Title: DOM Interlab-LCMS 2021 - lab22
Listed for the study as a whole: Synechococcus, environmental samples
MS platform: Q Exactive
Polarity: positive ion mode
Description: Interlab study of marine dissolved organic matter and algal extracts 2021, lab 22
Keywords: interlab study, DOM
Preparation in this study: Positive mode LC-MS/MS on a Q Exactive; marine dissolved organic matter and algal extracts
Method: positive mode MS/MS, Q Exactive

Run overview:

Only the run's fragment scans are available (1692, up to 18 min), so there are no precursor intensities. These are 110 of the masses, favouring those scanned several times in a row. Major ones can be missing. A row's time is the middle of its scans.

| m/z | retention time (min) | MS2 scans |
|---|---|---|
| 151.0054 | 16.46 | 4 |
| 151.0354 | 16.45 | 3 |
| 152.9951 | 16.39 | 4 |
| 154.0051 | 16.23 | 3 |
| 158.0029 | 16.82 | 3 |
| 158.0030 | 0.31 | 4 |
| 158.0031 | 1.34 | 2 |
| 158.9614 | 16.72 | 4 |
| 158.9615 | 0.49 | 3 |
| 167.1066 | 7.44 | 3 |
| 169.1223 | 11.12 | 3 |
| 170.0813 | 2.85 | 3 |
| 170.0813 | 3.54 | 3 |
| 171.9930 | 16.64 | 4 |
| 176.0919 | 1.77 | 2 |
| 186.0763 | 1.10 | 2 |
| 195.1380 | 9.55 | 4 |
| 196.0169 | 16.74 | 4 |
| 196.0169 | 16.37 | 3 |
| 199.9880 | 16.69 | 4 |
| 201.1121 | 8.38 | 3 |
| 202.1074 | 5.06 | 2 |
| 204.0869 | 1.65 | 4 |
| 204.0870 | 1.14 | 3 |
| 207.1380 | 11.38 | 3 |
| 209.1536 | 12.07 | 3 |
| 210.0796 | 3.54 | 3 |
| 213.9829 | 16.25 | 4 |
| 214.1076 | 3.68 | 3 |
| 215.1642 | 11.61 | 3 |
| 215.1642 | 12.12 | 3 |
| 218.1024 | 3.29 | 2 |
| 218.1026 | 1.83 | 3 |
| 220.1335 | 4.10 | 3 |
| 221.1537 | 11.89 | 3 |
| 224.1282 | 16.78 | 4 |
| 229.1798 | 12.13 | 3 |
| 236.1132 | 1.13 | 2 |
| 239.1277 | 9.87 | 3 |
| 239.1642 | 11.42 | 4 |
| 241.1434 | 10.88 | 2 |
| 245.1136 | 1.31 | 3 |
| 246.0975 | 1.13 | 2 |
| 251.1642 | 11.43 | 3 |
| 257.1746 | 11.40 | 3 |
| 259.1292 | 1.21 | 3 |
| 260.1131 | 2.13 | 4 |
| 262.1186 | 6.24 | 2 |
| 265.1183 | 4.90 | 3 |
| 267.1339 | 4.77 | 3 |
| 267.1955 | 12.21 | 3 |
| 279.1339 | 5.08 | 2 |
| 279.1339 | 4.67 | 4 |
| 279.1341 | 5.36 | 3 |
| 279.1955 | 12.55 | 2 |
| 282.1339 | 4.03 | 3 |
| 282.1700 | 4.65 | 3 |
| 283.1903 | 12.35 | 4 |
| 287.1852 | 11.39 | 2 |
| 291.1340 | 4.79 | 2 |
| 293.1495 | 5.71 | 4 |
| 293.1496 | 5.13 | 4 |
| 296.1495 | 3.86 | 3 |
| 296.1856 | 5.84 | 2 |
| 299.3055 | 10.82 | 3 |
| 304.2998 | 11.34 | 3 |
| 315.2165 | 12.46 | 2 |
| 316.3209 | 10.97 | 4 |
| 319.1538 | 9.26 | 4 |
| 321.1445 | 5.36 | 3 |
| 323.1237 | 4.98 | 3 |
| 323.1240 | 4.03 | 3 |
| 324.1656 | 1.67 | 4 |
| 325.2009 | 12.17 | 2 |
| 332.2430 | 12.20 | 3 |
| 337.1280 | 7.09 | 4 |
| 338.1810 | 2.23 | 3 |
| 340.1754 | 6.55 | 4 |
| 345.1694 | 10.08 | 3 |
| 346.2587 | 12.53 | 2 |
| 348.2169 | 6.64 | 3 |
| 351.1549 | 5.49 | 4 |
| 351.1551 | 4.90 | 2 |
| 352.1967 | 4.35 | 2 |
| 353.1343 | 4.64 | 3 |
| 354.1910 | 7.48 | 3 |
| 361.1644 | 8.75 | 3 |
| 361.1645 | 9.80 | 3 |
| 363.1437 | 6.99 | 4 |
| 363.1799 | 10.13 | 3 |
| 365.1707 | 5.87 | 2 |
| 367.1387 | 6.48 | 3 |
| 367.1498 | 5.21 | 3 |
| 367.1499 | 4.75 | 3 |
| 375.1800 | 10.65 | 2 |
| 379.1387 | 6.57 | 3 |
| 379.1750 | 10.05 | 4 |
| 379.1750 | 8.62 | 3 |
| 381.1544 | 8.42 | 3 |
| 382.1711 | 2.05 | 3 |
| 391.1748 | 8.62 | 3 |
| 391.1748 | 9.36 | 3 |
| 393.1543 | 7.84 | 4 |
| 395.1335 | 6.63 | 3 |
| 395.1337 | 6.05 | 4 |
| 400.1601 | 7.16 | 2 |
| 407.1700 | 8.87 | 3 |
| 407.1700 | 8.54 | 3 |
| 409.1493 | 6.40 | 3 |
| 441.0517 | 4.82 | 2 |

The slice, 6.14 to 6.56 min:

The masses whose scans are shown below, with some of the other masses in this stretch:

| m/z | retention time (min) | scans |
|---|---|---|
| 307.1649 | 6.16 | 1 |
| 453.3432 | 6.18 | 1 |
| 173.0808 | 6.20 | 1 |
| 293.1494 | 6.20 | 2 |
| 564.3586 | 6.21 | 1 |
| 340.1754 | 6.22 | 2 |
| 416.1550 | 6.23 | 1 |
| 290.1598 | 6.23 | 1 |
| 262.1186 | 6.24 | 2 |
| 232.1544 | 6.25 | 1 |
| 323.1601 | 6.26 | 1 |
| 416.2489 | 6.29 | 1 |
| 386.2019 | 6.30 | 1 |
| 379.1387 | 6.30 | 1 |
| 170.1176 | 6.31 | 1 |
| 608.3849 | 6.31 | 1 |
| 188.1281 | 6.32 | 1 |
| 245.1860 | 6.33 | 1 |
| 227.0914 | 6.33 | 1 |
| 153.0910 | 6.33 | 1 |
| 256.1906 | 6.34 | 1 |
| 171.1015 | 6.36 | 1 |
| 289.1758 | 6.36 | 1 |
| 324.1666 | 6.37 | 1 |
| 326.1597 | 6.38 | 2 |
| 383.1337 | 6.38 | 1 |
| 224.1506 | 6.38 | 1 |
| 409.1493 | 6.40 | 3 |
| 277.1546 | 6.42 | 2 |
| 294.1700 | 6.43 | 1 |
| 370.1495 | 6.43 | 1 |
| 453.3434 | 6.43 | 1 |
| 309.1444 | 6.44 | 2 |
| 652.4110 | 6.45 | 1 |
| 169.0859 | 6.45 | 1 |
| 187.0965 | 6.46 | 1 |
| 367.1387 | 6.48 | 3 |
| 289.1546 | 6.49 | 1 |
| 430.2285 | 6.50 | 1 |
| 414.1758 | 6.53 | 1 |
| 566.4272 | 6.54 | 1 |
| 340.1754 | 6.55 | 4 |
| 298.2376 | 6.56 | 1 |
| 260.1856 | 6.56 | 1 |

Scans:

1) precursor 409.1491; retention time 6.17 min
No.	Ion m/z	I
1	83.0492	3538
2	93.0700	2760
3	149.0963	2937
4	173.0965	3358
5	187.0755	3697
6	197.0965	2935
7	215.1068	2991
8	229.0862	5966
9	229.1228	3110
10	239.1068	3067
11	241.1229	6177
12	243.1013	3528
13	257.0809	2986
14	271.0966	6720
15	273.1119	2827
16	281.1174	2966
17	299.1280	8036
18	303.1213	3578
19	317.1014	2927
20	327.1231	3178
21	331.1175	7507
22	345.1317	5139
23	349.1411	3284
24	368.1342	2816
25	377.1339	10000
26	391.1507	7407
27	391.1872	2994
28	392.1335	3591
Ion formula probably C20H25O9+. Class: Prenol lipids.
Peak formulas, by exact mass: 331.1175: C18H19O6+ loss of C2H6O3; 327.1231: C19H19O5+; 317.1014: C17H17O6+ loss of C3H8O3; 299.1280: C18H19O4+ loss of C2H6O5; 281.1174: C18H17O3+; 273.1119: C16H17O4+ loss of C4H8O5; 271.0966: C16H15O4+ loss of C4H10O5; 257.0809: C15H13O4+ loss of C5H12O5; 243.1013: C15H15O3+ loss of C5H10O6; 241.1229: C16H17O2+ loss of C4H8O7; 239.1068: C16H15O2+ loss of C4H10O7; 229.1228: C15H17O2+ loss of C5H8O7; 229.0862: C14H13O3+ loss of C6H12O6; 215.1068: C14H15O2+ loss of C6H10O7; 197.0965: C14H13O+; 187.0755: C12H11O2+; 173.0965: C12H13O+; 149.0963: C10H13O+; 93.0700: C7H9+; 83.0492: C5H7O+

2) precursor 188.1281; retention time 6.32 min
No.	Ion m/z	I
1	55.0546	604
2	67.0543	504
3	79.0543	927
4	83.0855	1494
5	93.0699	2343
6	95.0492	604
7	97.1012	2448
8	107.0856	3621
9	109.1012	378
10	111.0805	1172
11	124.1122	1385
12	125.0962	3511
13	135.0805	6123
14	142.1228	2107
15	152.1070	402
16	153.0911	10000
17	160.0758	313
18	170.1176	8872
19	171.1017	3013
[M+H]+ of C9H17NO3; best candidate, uncertain: 9-amino-9-oxononanoic acid, NC(=O)CCCCCCCC(=O)O. Class: Fatty Acyls.
Peak formulas, by exact mass: 171.1017: C9H15O3+ loss of NH3; 170.1176: C9H16NO2+ loss of H2O; 153.0911: C9H13O2+ loss of H2O + NH3; 152.1070: C9H14NO+ loss of 2 H2O; 142.1228: C8H16NO+ loss of CH2O2; 135.0805: C9H11O+ loss of 2 H2O + NH3; 125.0962: C8H13O+ loss of CH5NO2; 124.1122: C8H14N+ loss of CH2O2 + H2O; 111.0805: C7H11O+ loss of C2H7NO2; 107.0856: C8H11+; 97.1012: C7H13+ loss of C2H5NO3; 95.0492: C6H7O+; 93.0699: C7H9+; 83.0855: C6H11+ loss of C3H7NO3; 79.0543: C6H7+; 67.0543: C5H7+ loss of C4H11NO3; 55.0546: C4H7+ loss of C5H11NO3
Ranked candidates for C9H17NO3 [M+H]+: 9-amino-9-oxononanoic acid, NC(=O)CCCCCCCC(=O)O (52%); 8-amino-7-oxononanoic acid, CC(N)C(=O)CCCCCC(=O)O (7%); 8-amino-2-methyl-8-oxooctanoic acid, CC(CCCCCC(N)=O)C(=O)O (5%); something else (36%)

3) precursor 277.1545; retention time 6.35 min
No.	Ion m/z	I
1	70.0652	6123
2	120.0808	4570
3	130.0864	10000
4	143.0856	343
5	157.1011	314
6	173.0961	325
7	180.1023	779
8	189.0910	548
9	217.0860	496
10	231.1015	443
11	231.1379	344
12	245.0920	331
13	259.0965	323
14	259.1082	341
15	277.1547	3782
Likely formula C15H20N2O3 ([M+H]+, ion C15H21N2O3+). Class: Carboxylic acids and derivatives.
Peak formulas, by exact mass: 277.1547: precursor; 231.1015: C14H15O3+ loss of CH6N2; 217.0860: C13H13O3+ loss of C2H8N2; 189.0910: C12H13O2+ loss of C3H8N2O; 180.1023: C10H14NO2+ loss of C5H7NO; 130.0864: C6H12NO2+ loss of C9H9NO; 120.0808: C8H10N+ loss of C7H11NO3; 70.0652: C4H8N+

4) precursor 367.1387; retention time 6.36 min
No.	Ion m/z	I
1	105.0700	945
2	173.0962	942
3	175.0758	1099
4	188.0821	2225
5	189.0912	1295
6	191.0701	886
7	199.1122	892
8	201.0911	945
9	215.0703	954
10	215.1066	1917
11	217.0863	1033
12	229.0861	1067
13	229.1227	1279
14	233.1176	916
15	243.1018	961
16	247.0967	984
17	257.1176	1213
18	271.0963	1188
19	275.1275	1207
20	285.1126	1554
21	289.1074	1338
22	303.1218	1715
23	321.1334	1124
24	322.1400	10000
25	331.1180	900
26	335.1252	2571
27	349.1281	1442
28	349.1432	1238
Likely formula C18H22O8 ([M+H]+, ion C18H23O8+).
Peak formulas, by exact mass: 349.1281: C18H21O7+ loss of H2O; 331.1180: C18H19O6+ loss of 2 H2O; 322.1400: C17H22O6+•; 321.1334: C17H21O6+ loss of CH2O2; 303.1218: C17H19O5+ loss of CH2O2 + H2O; 289.1074: C16H17O5+ loss of C2H6O3; 285.1126: C17H17O4+; 275.1275: C16H19O4+ loss of C2H4O4; 271.0963: C16H15O4+; 257.1176: C16H17O3+ loss of C2H6O5; 247.0967: C14H15O4+ loss of C4H8O4; 243.1018: C15H15O3+ loss of C3H8O5; 233.1176: C14H17O3+ loss of C4H6O5; 229.1227: C15H17O2+ loss of C3H6O6; 229.0861: C14H13O3+ loss of C4H10O5; 217.0863: C13H13O3+ loss of C5H10O5; 215.1066: C14H15O2+ loss of C4H8O6; 215.0703: C13H11O3+ loss of C5H12O5; 201.0911: C13H13O2+ loss of C5H10O6; 199.1122: C14H15O+ loss of C4H8O7; 191.0701: C11H11O3+ loss of C7H12O5; 189.0912: C12H13O2+ loss of C6H10O6; 175.0758: C11H11O2+ loss of C7H12O6; 173.0962: C12H13O+ loss of C6H10O7; 105.0700: C8H9+
Ranked candidates for C18H22O8 [M+H]+: CC(O)C1OC(=O)CC2=C1C(O)C1OC(=O)C3(C)C(O)C4OC4C2(C)C13 (8%); CC(O)c1oc(=O)cc2c1CC1OC(=O)C3(C)C(O)C(O)C(O)C2(C)C13 (in silico) (3%); something else (89%)

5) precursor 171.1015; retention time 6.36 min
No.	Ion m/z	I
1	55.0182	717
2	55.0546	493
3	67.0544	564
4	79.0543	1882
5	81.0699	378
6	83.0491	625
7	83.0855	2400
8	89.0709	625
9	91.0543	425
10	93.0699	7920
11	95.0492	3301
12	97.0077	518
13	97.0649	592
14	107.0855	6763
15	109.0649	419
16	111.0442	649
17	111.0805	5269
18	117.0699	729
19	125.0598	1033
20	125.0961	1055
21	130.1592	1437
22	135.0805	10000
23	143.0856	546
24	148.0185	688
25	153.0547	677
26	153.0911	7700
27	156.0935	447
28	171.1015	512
Elutes with scan 2, and together they fit one molecule, C9H17NO3, as [M+H]+ there and [M+H-NH3]+ here. That would make the ion C9H15O3+.
Peak formulas, by exact mass: 171.1015: precursor; 153.0911: C9H13O2+ loss of H2O; 135.0805: C9H11O+ loss of 2 H2O; 125.0961: C8H13O+ loss of CH2O2; 125.0598: C7H9O2+ loss of C2H6O; 117.0699: C9H9+ loss of 3 H2O; 111.0805: C7H11O+ loss of C2H4O2; 111.0442: C6H7O2+ loss of C3H8O; 109.0649: C7H9O+ loss of C2H6O2; 107.0855: C8H11+ loss of CH2O2 + H2O; 97.0649: C6H9O+ loss of C3H6O2; 95.0492: C6H7O+ loss of C3H8O2; 93.0699: C7H9+ loss of C2H6O3; 91.0543: C7H7+; 83.0855: C6H11+ loss of C3H4O3; 83.0491: C5H7O+ loss of C4H8O2; 79.0543: C6H7+ loss of C3H8O3; 67.0544: C5H7+ loss of C4H8O3; 55.0546: C4H7+ loss of C5H8O3; 55.0182: C3H3O+ loss of C6H12O2
Ranked candidates for C9H14O3 [M+H]+: 5-(4-oxopentyl)oxolan-2-one, CC(=O)CCCC1CCC(=O)O1 (29%); 6-(3-oxobutyl)oxan-2-one, CC(=O)CCC1CCCC(=O)O1 (8%); something else (63%)

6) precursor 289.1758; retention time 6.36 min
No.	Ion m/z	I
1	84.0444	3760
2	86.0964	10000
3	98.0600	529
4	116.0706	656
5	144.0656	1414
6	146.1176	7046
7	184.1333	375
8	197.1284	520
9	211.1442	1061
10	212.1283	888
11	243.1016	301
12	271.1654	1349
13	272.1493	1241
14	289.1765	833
Likely formula C13H24N2O5 ([M+H]+, ion C13H25N2O5+). Class: Carboxylic acids and derivatives.
Peak formulas, by exact mass: 289.1765: precursor; 272.1493: C13H22NO5+ loss of NH3; 271.1654: C13H23N2O4+ loss of H2O; 212.1283: C11H18NO3+ loss of C2H7NO2; 211.1442: C11H19N2O2+ loss of C2H6O3; 197.1284: C10H17N2O2+ loss of C3H8O3; 146.1176: C7H16NO2+ loss of C6H9NO3; 144.0656: C6H10NO3+ loss of C7H15NO2; 116.0706: C5H10NO2+ loss of C8H15NO3; 98.0600: C5H8NO+ loss of C8H17NO4; 86.0964: C5H12N+; 84.0444: C4H6NO+
Ranked candidates for C13H24N2O5 [M+H]+: COC(=O)C(N)CCC(=O)NC(CC(C)C)C(=O)OC (in silico) (13%); something else (87%)

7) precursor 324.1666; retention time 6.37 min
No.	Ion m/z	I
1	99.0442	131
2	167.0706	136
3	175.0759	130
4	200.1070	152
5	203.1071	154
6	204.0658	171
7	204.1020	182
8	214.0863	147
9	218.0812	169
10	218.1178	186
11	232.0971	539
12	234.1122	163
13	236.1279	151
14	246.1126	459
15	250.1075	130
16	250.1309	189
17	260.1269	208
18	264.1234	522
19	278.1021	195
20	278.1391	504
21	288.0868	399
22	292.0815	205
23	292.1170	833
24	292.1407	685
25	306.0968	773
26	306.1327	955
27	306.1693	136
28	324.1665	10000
Likely metal adduct ion.

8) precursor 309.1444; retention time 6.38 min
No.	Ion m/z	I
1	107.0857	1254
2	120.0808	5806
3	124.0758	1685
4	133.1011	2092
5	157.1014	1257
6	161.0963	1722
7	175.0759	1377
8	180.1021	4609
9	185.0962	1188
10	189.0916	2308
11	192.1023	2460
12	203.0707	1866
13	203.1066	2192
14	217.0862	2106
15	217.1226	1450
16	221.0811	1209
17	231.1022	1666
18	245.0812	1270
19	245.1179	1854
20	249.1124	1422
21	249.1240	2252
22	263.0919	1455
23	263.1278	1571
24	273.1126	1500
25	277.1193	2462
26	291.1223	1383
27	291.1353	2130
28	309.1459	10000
Likely formula C15H20N2O5 ([M+H]+, ion C15H21N2O5+).
Peak formulas, by exact mass: 309.1459: precursor; 277.1193: C14H17N2O4+ loss of CH4O; 263.0919: C14H15O5+ loss of CH6N2; 249.1240: C13H17N2O3+ loss of C2H4O2; 249.1124: C14H17O4+ loss of CH4N2O; 245.0812: C14H13O4+; 231.1022: C14H15O3+ loss of CH6N2O2; 221.0811: C12H13O4+ loss of C3H8N2O; 217.1226: C14H17O2+ loss of CH4N2O3; 217.0862: C13H13O3+ loss of C2H8N2O2; 203.1066: C13H15O2+ loss of C2H6N2O3; 203.0707: C12H11O3+ loss of C3H10N2O2; 192.1023: C11H14NO2+ loss of C4H7NO3; 189.0916: C12H13O2+ loss of C3H8N2O3; 185.0962: C13H13O+ loss of C2H8N2O4; 180.1021: C10H14NO2+ loss of C5H7NO3; 175.0759: C11H11O2+ loss of C4H10N2O3; 161.0963: C11H13O+ loss of C4H8N2O4; 157.1014: C12H13+ loss of C3H8N2O5; 133.1011: C10H13+ loss of C5H8N2O5; 124.0758: C7H10NO+ loss of C8H11NO4; 120.0808: C8H10N+ loss of C7H11NO5; 107.0857: C8H11+
Ranked candidates for C15H20N2O5 [M+H]+: COC(=O)CC(N)C(=O)NC(Cc1ccccc1)C(=O)OC (20%); COC(=O)C(Cc1ccccc1)NC(=O)CCC(N)C(=O)O (in silico) (3%); something else (77%)

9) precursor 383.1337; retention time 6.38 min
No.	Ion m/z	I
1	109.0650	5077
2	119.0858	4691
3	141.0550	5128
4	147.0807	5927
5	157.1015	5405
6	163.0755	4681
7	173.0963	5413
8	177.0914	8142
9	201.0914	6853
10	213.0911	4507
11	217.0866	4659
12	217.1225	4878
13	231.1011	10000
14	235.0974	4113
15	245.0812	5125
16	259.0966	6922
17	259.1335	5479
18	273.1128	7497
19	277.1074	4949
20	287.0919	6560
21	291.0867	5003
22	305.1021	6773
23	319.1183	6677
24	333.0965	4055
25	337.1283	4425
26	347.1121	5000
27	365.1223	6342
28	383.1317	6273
Likely formula C18H22O9 ([M+H]+, ion C18H23O9+).
Peak formulas, by exact mass: 383.1317: precursor; 365.1223: C18H21O8+ loss of H2O; 347.1121: C18H19O7+ loss of 2 H2O; 337.1283: C17H21O7+ loss of CH2O2; 333.0965: C17H17O7+; 319.1183: C17H19O6+ loss of CH2O2 + H2O; 305.1021: C16H17O6+ loss of C2H6O3; 291.0867: C15H15O6+ loss of C3H8O3; 287.0919: C16H15O5+; 277.1074: C15H17O5+ loss of C3H6O4; 273.1128: C16H17O4+ loss of C2H6O5; 259.1335: C16H19O3+ loss of C2H4O6; 259.0966: C15H15O4+ loss of C3H8O5; 245.0812: C14H13O4+ loss of C4H10O5; 235.0974: C13H15O4+ loss of C5H8O5; 231.1011: C14H15O3+ loss of C4H8O6; 217.1225: C14H17O2+ loss of C4H6O7; 217.0866: C13H13O3+ loss of C5H10O6; 213.0911: C14H13O2+ loss of C4H10O7; 201.0914: C13H13O2+ loss of C5H10O7; 177.0914: C11H13O2+; 173.0963: C12H13O+; 163.0755: C10H11O2+; 157.1015: C12H13+; 147.0807: C10H11O+; 141.0550: C7H9O3+; 119.0858: C9H11+; 109.0650: C7H9O+

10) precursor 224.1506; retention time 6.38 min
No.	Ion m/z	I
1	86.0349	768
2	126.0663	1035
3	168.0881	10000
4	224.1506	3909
Likely formula C10H17N5O ([M+H]+, ion C10H18N5O+). Class: Triazines.
Peak formulas, by exact mass: 224.1506: precursor; 168.0881: C6H10N5O+ loss of C4H8; 126.0663: C5H8N3O+ loss of C5H10N2
Ranked candidates for C10H17N5O [M+H]+: CC(C)(C)Nc1nc(NC2CC2)nc(=O)[nH]1 (49%); C=CCOc1nc(N)nc(NC(C)(C)C)n1 (in silico) (4%); something else (47%)

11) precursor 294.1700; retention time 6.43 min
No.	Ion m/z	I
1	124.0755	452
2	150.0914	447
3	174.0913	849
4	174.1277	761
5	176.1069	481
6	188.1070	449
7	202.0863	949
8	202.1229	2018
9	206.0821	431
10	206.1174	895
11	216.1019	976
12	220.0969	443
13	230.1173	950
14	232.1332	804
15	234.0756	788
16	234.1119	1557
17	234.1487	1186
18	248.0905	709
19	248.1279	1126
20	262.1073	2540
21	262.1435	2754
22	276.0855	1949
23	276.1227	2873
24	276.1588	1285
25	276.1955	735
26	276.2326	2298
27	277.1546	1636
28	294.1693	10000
Ion formula probably C16H24NO4+.
Peak formulas, by exact mass: 294.1693: precursor; 276.1588: C16H22NO3+ loss of H2O; 262.1435: C15H20NO3+ loss of CH4O; 248.1279: C14H18NO3+ loss of C2H6O; 234.1487: C14H20NO2+ loss of C2H4O2; 234.1119: C13H16NO3+ loss of C3H8O; 232.1332: C14H18NO2+ loss of C2H6O2; 230.1173: C14H16NO2+; 220.0969: C12H14NO3+ loss of C4H10O; 216.1019: C13H14NO2+; 206.1174: C12H16NO2+ loss of C4H8O2; 206.0821: C11H12NO3+ loss of C5H12O; 202.1229: C13H16NO+ loss of C3H8O3; 188.1070: C12H14NO+ loss of C4H10O3; 176.1069: C11H14NO+ loss of C5H10O3; 174.1277: C12H16N+ loss of C4H8O4; 174.0913: C11H12NO+ loss of C5H12O3; 150.0914: C9H12NO+ loss of C7H12O3; 124.0755: C7H10NO+ loss of C9H14O3

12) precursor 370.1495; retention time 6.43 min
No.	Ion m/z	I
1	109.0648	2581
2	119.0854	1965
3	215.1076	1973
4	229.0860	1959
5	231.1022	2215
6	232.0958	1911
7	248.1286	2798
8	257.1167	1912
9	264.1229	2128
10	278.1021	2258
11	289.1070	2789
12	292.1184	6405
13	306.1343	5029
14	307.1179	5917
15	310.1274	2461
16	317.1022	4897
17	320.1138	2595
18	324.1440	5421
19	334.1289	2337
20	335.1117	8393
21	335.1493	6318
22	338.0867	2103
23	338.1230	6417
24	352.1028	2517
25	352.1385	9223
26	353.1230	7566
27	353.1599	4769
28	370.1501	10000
Ion formula C17H24NO8+; adduct and structure open.
Peak formulas, by exact mass: 370.1501: precursor; 353.1230: C17H21O8+ loss of NH3; 352.1385: C17H22NO7+ loss of H2O; 338.1230: C16H20NO7+ loss of CH4O; 335.1117: C17H19O7+ loss of H2O + NH3; 334.1289: C17H20NO6+ loss of 2 H2O; 324.1440: C16H22NO6+ loss of CH2O2; 320.1138: C16H18NO6+; 317.1022: C17H17O6+ loss of 2 H2O + NH3; 307.1179: C16H19O6+ loss of CH5NO2; 306.1343: C16H20NO5+ loss of CH2O2 + H2O; 292.1184: C15H18NO5+ loss of C2H6O3; 289.1070: C16H17O5+; 278.1021: C14H16NO5+ loss of C3H8O3; 264.1229: C14H18NO4+ loss of C3H6O4; 257.1167: C16H17O3+; 248.1286: C14H18NO3+ loss of C3H6O5; 231.1022: C14H15O3+ loss of C3H9NO5; 229.0860: C14H13O3+; 215.1076: C14H15O2+ loss of C3H9NO6; 119.0854: C9H11+; 109.0648: C7H9O+

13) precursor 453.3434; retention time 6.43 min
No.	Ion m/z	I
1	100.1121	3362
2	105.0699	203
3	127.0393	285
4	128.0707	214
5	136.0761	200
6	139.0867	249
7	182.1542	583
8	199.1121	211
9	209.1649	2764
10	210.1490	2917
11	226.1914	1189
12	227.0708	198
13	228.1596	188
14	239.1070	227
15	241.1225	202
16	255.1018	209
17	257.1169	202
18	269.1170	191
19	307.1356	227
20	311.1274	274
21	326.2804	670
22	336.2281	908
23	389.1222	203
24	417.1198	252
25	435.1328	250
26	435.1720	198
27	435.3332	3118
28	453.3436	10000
Ion formula C24H45N4O4+; adduct and structure open. Class: Lactams.
Peak formulas, by exact mass: 453.3436: precursor; 435.3332: C24H43N4O3+ loss of H2O; 336.2281: C18H30N3O3+ loss of C6H15NO; 326.2804: C18H36N3O2+ loss of C6H9NO2; 241.1225: C16H17O2+; 239.1070: C16H15O2+; 228.1596: C12H22NO3+; 227.0708: C14H11O3+; 226.1914: C12H24N3O+; 210.1490: C12H20NO2+; 209.1649: C12H21N2O+; 199.1121: C14H15O+; 182.1542: C11H20NO+; 139.0867: C7H11N2O+; 136.0761: C8H10NO+; 128.0707: C6H10NO2+; 127.0393: C6H7O3+; 105.0699: C8H9+; 100.1121: C6H14N+

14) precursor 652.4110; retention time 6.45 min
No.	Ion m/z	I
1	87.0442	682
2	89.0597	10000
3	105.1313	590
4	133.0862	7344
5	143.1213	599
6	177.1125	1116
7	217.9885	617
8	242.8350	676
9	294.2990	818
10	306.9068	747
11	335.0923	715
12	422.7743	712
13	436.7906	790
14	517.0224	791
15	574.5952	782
Likely HO-PEG14-OH, OCCOCCOCCOCCOCCOCCOCCOCCOCCOCCOCCOCCOCCOCCO (C28H58O15, [M+NH4]+). Class: Organooxygen compounds.
Peak formulas, by exact mass: 177.1125: C8H17O4+ from *CCOCCOCCOCCO; 133.0862: C6H13O3+ from *CCOCCOCCO; 89.0597: C4H9O2+ from *CCOCCO; 87.0442: C4H7O2+
Ranked candidates for C28H58O15 [M+NH4]+: HO-PEG14-OH, OCCOCCOCCOCCOCCOCCOCCOCCOCCOCCOCCOCCOCCOCCO (82%); something else (18%)

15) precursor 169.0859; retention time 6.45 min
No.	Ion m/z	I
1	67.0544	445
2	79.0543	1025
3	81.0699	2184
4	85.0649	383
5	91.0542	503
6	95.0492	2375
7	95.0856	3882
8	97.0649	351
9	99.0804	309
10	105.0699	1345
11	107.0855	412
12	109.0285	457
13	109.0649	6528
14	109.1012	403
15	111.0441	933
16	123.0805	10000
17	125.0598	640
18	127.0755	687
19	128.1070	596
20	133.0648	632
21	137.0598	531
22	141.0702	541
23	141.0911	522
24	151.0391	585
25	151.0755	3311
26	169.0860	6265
Level 3: related to the [M+H]+ ion of Terrein, CCCC1CC(=O)C(=O)C1=O, with +CH2 (+14.0157 Da). Likely C9H12O3, observed as [M+H]+. The scaffold is a hypothesis.
Peak formulas, by exact mass: 169.0860: precursor; 151.0755: C9H11O2+ loss of H2O; 141.0911: C8H13O2+ loss of CO; 137.0598: C8H9O2+ loss of CH4O; 133.0648: C9H9O+ loss of 2 H2O; 127.0755: C7H11O2+ loss of C2H2O; 125.0598: C7H9O2+ loss of C2H4O; 123.0805: C8H11O+ loss of CH2O2; 111.0441: C6H7O2+ loss of C3H6O; 109.0649: C7H9O+ loss of C2H4O2; 109.0285: C6H5O2+ loss of C3H8O; 107.0855: C8H11+ loss of CH2O3; 105.0699: C8H9+ loss of CH2O2 + H2O; 97.0649: C6H9O+ loss of C3H4O2; 95.0856: C7H11+ loss of C2H2O3; 95.0492: C6H7O+ loss of C3H6O2; 91.0542: C7H7+ loss of C2H6O3; 85.0649: C5H9O+ loss of C4H4O2; 81.0699: C6H9+ loss of C3H4O3; 79.0543: C6H7+ loss of C3H6O3; 67.0544: C5H7+ loss of C4H6O3

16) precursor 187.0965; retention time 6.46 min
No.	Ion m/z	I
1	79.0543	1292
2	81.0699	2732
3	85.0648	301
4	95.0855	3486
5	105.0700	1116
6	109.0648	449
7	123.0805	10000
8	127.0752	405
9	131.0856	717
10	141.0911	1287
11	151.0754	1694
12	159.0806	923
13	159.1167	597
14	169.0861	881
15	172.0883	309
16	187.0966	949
Likely formula C9H14O4 ([M+H]+, ion C9H15O4+).
Peak formulas, by exact mass: 187.0966: precursor; 169.0861: C9H13O3+ loss of H2O; 151.0754: C9H11O2+ loss of 2 H2O; 141.0911: C8H13O2+ loss of CH2O2; 127.0752: C7H11O2+ loss of C2H4O2; 123.0805: C8H11O+ loss of CH2O2 + H2O; 109.0648: C7H9O+ loss of C2H6O3; 105.0700: C8H9+; 95.0855: C7H11+ loss of C2H4O4; 81.0699: C6H9+ loss of C3H6O4; 79.0543: C6H7+ loss of C3H8O4

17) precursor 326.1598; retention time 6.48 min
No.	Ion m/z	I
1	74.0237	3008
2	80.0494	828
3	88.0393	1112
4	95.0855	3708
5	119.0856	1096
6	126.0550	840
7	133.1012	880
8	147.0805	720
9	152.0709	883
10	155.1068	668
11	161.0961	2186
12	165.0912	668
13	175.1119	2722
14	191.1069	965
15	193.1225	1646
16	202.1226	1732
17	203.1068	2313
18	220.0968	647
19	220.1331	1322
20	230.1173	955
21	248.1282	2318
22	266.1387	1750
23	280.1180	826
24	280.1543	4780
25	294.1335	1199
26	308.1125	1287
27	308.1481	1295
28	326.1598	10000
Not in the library, but it fragments like 3-Pyrrolidineacetic acid, 2-carboxy-4-[(1Z,3E,5R)-5-carboxy-1-methyl-1,3-hexadien-1-yl]-, (2S,3S,4S)- (CC(=CC=CC(C)C(=O)O)C1CNC(C(=O)O)C1CC(=O)O) offset by +14.0157 = +CH2. So [M+H]+ of C16H23NO6. The formula is firmer than the structure.
Peak formulas, by exact mass: 326.1598: precursor; 294.1335: C15H20NO5+ loss of CH4O; 280.1543: C15H22NO4+ loss of CH2O2; 266.1387: C14H20NO4+ loss of C2H4O2; 248.1282: C14H18NO3+ loss of C2H6O3; 230.1173: C14H16NO2+; 220.1331: C13H18NO2+ loss of C3H6O4; 203.1068: C13H15O2+ loss of C3H9NO4; 202.1226: C13H16NO+ loss of C3H8O5; 193.1225: C12H17O2+ loss of C4H7NO4; 191.1069: C12H15O2+ loss of C4H9NO4; 175.1119: C12H15O+ loss of C4H9NO5; 165.0912: C10H13O2+ loss of C6H11NO4; 161.0961: C11H13O+ loss of C5H11NO5; 155.1068: C9H15O2+ loss of C7H9NO4; 152.0709: C8H10NO2+ loss of C8H14O4; 147.0805: C10H11O+ loss of C6H13NO5; 133.1012: C10H13+ loss of C6H11NO6; 126.0550: C6H8NO2+; 119.0856: C9H11+; 95.0855: C7H11+; 88.0393: C3H6NO2+; 80.0494: C5H6N+

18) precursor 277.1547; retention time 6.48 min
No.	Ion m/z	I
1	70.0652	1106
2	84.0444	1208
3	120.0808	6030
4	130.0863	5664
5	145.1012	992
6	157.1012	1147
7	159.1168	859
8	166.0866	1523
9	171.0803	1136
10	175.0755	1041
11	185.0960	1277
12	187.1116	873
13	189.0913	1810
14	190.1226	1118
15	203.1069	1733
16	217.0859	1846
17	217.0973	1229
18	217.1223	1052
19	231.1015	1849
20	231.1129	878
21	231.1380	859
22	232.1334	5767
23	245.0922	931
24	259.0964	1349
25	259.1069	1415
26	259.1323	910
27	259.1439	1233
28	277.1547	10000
Ion formula probably C15H21N2O3+.
Peak formulas, by exact mass: 277.1547: precursor; 259.1439: C15H19N2O2+ loss of H2O; 232.1334: C14H18NO2+ loss of CH3NO; 231.1129: C13H15N2O2+ loss of C2H6O; 231.1015: C14H15O3+ loss of CH6N2; 217.1223: C14H17O2+ loss of CH4N2O; 217.0973: C12H13N2O2+ loss of C3H8O; 217.0859: C13H13O3+ loss of C2H8N2; 203.1069: C13H15O2+ loss of C2H6N2O; 190.1226: C12H16NO+ loss of C3H5NO2; 189.0913: C12H13O2+ loss of C3H8N2O; 187.1116: C13H15O+ loss of C2H6N2O2; 185.0960: C13H13O+ loss of C2H8N2O2; 175.0755: C11H11O2+ loss of C4H10N2O; 171.0803: C12H11O+ loss of C3H10N2O2; 166.0866: C9H12NO2+ loss of C6H9NO; 159.1168: C12H15+ loss of C3H6N2O3; 157.1012: C12H13+ loss of C3H8N2O3; 145.1012: C11H13+ loss of C4H8N2O3; 130.0863: C6H12NO2+ loss of C9H9NO; 120.0808: C8H10N+ loss of C7H11NO3; 84.0444: C4H6NO+ loss of C11H15NO2; 70.0652: C4H8N+

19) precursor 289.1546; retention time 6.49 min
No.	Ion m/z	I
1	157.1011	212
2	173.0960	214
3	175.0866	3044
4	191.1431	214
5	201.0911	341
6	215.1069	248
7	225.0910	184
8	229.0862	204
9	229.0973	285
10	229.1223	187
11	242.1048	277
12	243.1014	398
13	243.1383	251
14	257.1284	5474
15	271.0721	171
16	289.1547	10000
Likely formula C16H20N2O3 ([M+H]+, ion C16H21N2O3+). A better scan would help confirm this.
Peak formulas, by exact mass: 289.1547: precursor; 257.1284: C15H17N2O2+ loss of CH4O; 243.1014: C15H15O3+ loss of CH6N2; 229.0973: C13H13N2O2+ loss of C3H8O; 215.1069: C14H15O2+ loss of C2H6N2O; 201.0911: C13H13O2+ loss of C3H8N2O; 175.0866: C10H11N2O+ loss of C6H10O2

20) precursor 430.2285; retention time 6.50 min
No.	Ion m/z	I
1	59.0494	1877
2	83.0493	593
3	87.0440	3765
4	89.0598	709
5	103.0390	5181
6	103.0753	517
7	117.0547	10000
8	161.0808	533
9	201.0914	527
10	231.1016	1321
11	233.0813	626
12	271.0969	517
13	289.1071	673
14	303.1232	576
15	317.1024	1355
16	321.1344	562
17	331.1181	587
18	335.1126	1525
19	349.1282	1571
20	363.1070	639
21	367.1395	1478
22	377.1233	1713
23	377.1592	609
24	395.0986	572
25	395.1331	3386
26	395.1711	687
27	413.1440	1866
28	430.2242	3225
[M+NH4]+ of C17H32O11; a weak lead is COC(=O)COCCOCCOCCOCCOCCOCCOCC(=O)O or something close to it. Class: Carboxylic acids and derivatives.
Peak formulas, by exact mass: 430.2242: precursor; 233.0813: C13H13O4+; 231.1016: C14H15O3+; 201.0914: C13H13O2+; 161.0808: C7H13O4+; 117.0547: C5H9O3+; 103.0753: C5H11O2+; 103.0390: C4H7O3+; 89.0598: C4H9O2+; 87.0440: C4H7O2+; 83.0493: C5H7O+; 59.0494: C3H7O+
Ranked candidates for C17H32O11 [M+NH4]+: COC(=O)COCCOCCOCCOCCOCCOCCOCC(=O)O (44%); something else (56%)

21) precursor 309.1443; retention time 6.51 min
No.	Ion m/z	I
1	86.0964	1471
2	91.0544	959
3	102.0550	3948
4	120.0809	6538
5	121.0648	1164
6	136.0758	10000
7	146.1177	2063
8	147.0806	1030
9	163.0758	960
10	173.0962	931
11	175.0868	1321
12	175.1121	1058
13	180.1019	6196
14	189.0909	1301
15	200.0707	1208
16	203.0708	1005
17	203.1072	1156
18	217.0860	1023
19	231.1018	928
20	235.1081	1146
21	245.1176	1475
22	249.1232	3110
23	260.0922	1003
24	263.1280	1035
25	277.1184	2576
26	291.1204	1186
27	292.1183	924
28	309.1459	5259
Likely formula C15H20N2O5 ([M+H]+, ion C15H21N2O5+). Class: Carboxylic acids and derivatives.
Peak formulas, by exact mass: 309.1459: precursor; 292.1183: C15H18NO5+ loss of NH3; 277.1184: C14H17N2O4+ loss of CH4O; 260.0922: C14H14NO4+; 249.1232: C13H17N2O3+ loss of C2H4O2; 235.1081: C12H15N2O3+ loss of C3H6O2; 231.1018: C14H15O3+ loss of CH6N2O2; 217.0860: C13H13O3+ loss of C2H8N2O2; 203.1072: C13H15O2+ loss of C2H6N2O3; 203.0708: C12H11O3+ loss of C3H10N2O2; 200.0707: C12H10NO2+; 189.0909: C12H13O2+ loss of C3H8N2O3; 180.1019: C10H14NO2+ loss of C5H7NO3; 175.1121: C12H15O+ loss of C3H6N2O4; 175.0868: C10H11N2O+ loss of C5H10O4; 173.0962: C12H13O+ loss of C3H8N2O4; 163.0758: C10H11O2+ loss of C5H10N2O3; 147.0806: C10H11O+ loss of C5H10N2O4; 146.1177: C7H16NO2+ loss of C8H5NO3; 136.0758: C8H10NO+ loss of C7H11NO4; 121.0648: C8H9O+ loss of C7H12N2O4; 120.0809: C8H10N+ loss of C7H11NO5; 102.0550: C4H8NO2+; 91.0544: C7H7+; 86.0964: C5H12N+
Ranked candidates for C15H20N2O5 [M+H]+: COC(=O)CC(N)C(=O)NC(Cc1ccccc1)C(=O)OC (49%); something else (51%)

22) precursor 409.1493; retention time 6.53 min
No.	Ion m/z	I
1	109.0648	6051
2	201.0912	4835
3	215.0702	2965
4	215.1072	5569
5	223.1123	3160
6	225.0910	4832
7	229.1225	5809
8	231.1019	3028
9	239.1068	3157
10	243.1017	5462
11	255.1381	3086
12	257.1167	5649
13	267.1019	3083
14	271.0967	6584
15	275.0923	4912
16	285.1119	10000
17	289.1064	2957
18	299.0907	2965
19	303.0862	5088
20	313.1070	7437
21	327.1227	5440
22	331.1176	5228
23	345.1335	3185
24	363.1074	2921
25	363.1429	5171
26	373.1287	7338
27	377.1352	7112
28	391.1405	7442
Likely formula C20H24O9 ([M+H]+, ion C20H25O9+).
Peak formulas, by exact mass: 373.1287: C20H21O7+ loss of 2 H2O; 363.1429: C19H23O7+ loss of CH2O2; 363.1074: C18H19O8+ loss of C2H6O; 345.1335: C19H21O6+ loss of CH2O2 + H2O; 331.1176: C18H19O6+ loss of C2H6O3; 327.1227: C19H19O5+; 313.1070: C18H17O5+; 303.0862: C16H15O6+ loss of C4H10O3; 299.0907: C17H15O5+; 289.1064: C16H17O5+ loss of C4H8O4; 285.1119: C17H17O4+ loss of C3H8O5; 275.0923: C15H15O5+ loss of C5H10O4; 271.0967: C16H15O4+ loss of C4H10O5; 267.1019: C17H15O3+; 257.1167: C16H17O3+ loss of C4H8O6; 255.1381: C17H19O2+ loss of C3H6O7; 243.1017: C15H15O3+ loss of C5H10O6; 239.1068: C16H15O2+ loss of C4H10O7; 231.1019: C14H15O3+ loss of C6H10O6; 229.1225: C15H17O2+ loss of C5H8O7; 225.0910: C15H13O2+ loss of C5H12O7; 223.1123: C16H15O+ loss of C4H10O8; 215.1072: C14H15O2+ loss of C6H10O7; 215.0702: C13H11O3+ loss of C7H14O6; 201.0912: C13H13O2+; 109.0648: C7H9O+
Ranked candidates for C20H24O9 [M+H]+: COC(=O)C(C)C1OC(=O)C=C2C1C(O)C1OC(=O)C3(C)C(O)C4OC4C2(C)C13 (in silico) (11%); CC1C(=O)OC2C(O)C34C5CC(C(C)(C)C)C36CC(=O)OC6OC4(C(=O)O5)C12O (7%); something else (82%)

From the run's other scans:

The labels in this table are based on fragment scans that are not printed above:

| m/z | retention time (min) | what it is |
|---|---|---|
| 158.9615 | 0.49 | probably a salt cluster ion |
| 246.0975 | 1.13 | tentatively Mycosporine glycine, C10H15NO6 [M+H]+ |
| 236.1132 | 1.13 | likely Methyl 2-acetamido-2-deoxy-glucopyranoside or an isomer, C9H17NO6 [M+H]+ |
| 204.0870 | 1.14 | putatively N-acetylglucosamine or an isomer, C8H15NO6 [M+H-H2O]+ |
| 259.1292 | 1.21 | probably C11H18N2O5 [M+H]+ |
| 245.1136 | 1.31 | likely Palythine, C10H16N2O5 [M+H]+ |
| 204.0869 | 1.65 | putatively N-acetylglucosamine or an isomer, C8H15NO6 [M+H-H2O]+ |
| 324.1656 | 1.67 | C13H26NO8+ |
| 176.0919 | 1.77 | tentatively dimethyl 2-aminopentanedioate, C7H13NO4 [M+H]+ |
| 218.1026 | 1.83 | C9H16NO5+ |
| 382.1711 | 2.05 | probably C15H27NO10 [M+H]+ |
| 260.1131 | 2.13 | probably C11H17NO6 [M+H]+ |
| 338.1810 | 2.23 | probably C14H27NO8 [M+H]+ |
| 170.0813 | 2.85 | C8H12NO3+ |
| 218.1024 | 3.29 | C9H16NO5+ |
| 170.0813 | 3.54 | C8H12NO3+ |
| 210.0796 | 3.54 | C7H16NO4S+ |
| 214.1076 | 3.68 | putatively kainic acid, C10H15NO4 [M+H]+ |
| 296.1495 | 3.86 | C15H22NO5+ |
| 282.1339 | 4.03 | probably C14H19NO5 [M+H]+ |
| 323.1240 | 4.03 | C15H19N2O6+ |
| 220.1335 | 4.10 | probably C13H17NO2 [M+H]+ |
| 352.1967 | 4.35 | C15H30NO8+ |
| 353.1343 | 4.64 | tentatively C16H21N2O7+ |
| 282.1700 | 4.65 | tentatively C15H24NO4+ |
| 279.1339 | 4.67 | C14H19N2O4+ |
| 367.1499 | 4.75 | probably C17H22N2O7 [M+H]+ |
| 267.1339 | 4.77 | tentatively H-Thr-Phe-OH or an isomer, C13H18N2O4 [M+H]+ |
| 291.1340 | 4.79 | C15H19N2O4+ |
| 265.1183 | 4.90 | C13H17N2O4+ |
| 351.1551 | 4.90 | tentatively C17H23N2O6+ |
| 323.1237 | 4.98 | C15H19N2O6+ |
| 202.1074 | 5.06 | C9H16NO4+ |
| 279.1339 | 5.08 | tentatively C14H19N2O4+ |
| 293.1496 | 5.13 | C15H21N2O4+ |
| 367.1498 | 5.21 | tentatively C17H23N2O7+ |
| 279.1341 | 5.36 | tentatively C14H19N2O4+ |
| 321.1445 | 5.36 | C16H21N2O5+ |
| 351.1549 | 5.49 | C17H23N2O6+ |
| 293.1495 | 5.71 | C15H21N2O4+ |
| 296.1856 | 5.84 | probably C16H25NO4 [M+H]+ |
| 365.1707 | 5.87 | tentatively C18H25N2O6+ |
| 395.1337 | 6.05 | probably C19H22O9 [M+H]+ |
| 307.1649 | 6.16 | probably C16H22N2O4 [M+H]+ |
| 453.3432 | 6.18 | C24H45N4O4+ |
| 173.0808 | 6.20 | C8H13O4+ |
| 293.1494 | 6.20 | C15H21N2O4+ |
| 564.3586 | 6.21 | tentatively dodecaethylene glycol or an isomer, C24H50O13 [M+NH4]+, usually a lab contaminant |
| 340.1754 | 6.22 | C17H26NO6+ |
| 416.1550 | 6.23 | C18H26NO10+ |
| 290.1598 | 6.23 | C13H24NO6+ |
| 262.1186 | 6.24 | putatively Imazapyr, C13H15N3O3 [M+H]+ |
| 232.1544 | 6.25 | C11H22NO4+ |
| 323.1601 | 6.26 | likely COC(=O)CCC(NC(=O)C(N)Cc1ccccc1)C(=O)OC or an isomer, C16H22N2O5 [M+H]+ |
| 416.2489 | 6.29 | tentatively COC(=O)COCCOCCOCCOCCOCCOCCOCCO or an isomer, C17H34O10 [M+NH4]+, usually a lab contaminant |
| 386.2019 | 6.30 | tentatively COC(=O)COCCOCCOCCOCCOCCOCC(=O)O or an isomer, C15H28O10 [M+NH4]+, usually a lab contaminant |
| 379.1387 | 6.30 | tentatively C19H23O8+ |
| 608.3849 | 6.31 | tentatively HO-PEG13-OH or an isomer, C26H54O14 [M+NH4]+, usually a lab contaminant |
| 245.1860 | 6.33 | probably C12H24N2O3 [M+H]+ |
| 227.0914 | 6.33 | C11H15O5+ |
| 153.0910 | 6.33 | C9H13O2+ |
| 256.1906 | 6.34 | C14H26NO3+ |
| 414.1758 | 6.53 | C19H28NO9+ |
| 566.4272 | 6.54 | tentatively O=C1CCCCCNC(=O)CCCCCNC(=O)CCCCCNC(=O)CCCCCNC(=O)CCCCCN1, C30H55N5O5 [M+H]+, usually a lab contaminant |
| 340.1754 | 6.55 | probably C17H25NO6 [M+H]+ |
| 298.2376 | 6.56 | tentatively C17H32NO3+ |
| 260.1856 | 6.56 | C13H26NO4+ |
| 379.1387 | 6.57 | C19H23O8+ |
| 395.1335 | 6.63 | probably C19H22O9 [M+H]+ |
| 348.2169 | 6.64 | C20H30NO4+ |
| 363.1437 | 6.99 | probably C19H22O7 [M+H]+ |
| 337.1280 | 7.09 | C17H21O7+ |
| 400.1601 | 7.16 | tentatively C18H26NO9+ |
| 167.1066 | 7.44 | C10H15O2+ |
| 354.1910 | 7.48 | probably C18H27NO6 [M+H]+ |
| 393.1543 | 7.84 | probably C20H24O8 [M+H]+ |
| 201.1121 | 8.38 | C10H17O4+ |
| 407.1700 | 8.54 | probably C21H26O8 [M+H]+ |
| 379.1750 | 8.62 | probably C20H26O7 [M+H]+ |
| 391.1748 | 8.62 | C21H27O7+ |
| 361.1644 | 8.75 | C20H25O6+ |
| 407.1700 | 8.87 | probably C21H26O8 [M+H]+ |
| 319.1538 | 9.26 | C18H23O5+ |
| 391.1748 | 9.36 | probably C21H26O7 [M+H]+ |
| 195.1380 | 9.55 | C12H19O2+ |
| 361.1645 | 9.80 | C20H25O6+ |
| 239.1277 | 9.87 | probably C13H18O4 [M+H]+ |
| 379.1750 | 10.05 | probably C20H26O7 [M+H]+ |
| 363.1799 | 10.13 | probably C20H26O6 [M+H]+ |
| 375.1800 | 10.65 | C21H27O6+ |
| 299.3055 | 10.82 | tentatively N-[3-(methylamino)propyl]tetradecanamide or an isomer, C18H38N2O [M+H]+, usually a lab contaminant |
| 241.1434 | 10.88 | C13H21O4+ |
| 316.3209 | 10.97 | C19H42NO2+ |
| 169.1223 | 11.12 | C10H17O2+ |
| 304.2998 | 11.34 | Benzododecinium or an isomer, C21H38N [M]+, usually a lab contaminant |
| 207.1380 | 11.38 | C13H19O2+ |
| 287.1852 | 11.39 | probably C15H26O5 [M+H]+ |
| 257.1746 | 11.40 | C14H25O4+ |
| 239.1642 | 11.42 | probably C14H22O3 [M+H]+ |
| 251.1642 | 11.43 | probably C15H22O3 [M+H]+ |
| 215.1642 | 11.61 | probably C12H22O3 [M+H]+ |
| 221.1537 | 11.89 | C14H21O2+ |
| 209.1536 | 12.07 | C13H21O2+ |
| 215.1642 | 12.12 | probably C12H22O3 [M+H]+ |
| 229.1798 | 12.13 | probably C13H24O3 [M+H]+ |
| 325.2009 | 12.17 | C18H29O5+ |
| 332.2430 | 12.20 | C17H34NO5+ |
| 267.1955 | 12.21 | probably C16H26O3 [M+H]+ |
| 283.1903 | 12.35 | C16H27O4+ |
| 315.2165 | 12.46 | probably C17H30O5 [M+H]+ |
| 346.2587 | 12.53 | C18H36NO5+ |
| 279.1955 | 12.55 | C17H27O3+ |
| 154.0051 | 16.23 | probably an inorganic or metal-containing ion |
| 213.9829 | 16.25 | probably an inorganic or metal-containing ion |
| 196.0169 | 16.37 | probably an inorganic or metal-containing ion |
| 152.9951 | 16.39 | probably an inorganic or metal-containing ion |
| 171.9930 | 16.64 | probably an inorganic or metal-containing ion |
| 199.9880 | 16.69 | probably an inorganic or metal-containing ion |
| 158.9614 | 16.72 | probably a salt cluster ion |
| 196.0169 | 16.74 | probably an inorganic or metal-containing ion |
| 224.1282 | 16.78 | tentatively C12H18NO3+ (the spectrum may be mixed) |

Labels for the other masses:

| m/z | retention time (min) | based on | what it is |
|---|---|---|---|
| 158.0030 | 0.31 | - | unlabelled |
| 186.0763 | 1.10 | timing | probably [M+H-2H2O]+ of the molecule that gives 204.0870 (putatively N-acetylglucosamine or an isomer) |
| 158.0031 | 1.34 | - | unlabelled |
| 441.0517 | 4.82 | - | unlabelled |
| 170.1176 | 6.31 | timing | probably [M+H-H2O]+ of the molecule that gives 188.1281 (tentatively 9-amino-9-oxononanoic acid) |
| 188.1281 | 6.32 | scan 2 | tentatively 9-amino-9-oxononanoic acid, C9H17NO3 [M+H]+ |
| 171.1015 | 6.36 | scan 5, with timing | probably [M+H-NH3]+ of the molecule that gives 188.1281 (tentatively 9-amino-9-oxononanoic acid) |
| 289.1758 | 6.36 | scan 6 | probably C13H24N2O5 [M+H]+ |
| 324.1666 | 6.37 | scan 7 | probably a metal adduct ion |
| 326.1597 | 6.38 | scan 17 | probably C16H23NO6 [M+H]+ |
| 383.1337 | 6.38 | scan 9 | probably C18H22O9 [M+H]+ |
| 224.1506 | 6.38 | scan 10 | probably C10H17N5O [M+H]+ |
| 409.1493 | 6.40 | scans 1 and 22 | probably C20H24O9 [M+H]+ |
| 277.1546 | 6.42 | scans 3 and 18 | probably C15H20N2O3 [M+H]+ |
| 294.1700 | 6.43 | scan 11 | tentatively C16H24NO4+ |
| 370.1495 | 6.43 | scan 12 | C17H24NO8+ |
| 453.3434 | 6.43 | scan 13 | C24H45N4O4+ |
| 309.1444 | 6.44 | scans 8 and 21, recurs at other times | probably C15H20N2O5 [M+H]+ (perhaps background, or a peak's tail) |
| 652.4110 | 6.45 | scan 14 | likely HO-PEG14-OH, C28H58O15 [M+NH4]+, usually a lab contaminant |
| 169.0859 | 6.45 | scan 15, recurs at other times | probably C9H12O3 [M+H]+ (perhaps background, or a peak's tail) |
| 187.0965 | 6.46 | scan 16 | probably C9H14O4 [M+H]+ |
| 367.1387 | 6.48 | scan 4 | probably C18H22O8 [M+H]+ |
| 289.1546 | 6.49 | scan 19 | probably C16H20N2O3 [M+H]+ |
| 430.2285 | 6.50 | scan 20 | tentatively COC(=O)COCCOCCOCCOCCOCCOCCOCC(=O)O or an isomer, C17H32O11 [M+NH4]+, usually a lab contaminant |
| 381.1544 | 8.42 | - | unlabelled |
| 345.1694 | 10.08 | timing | probably [M+H-H2O]+ of the molecule that gives 363.1799 (C20H26O6) |
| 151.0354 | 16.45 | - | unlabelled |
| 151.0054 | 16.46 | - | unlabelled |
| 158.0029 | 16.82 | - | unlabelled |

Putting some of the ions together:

- At 1.14 min, 2 masses probably come from one molecule, putatively N-acetylglucosamine or an isomer (C8H15NO6): 204.0870 [M+H-H2O]+ and 186.0763 [M+H-2H2O]+.
- At 6.32 min, 3 masses probably come from one molecule, tentatively 9-amino-9-oxononanoic acid (C9H17NO3): 188.1281 [M+H]+, 170.1176 [M+H-H2O]+ and 171.1015 [M+H-NH3]+.
- At 10.13 min, 2 masses probably come from one molecule, C20H26O6: 363.1799 [M+H]+ and 345.1694 [M+H-H2O]+.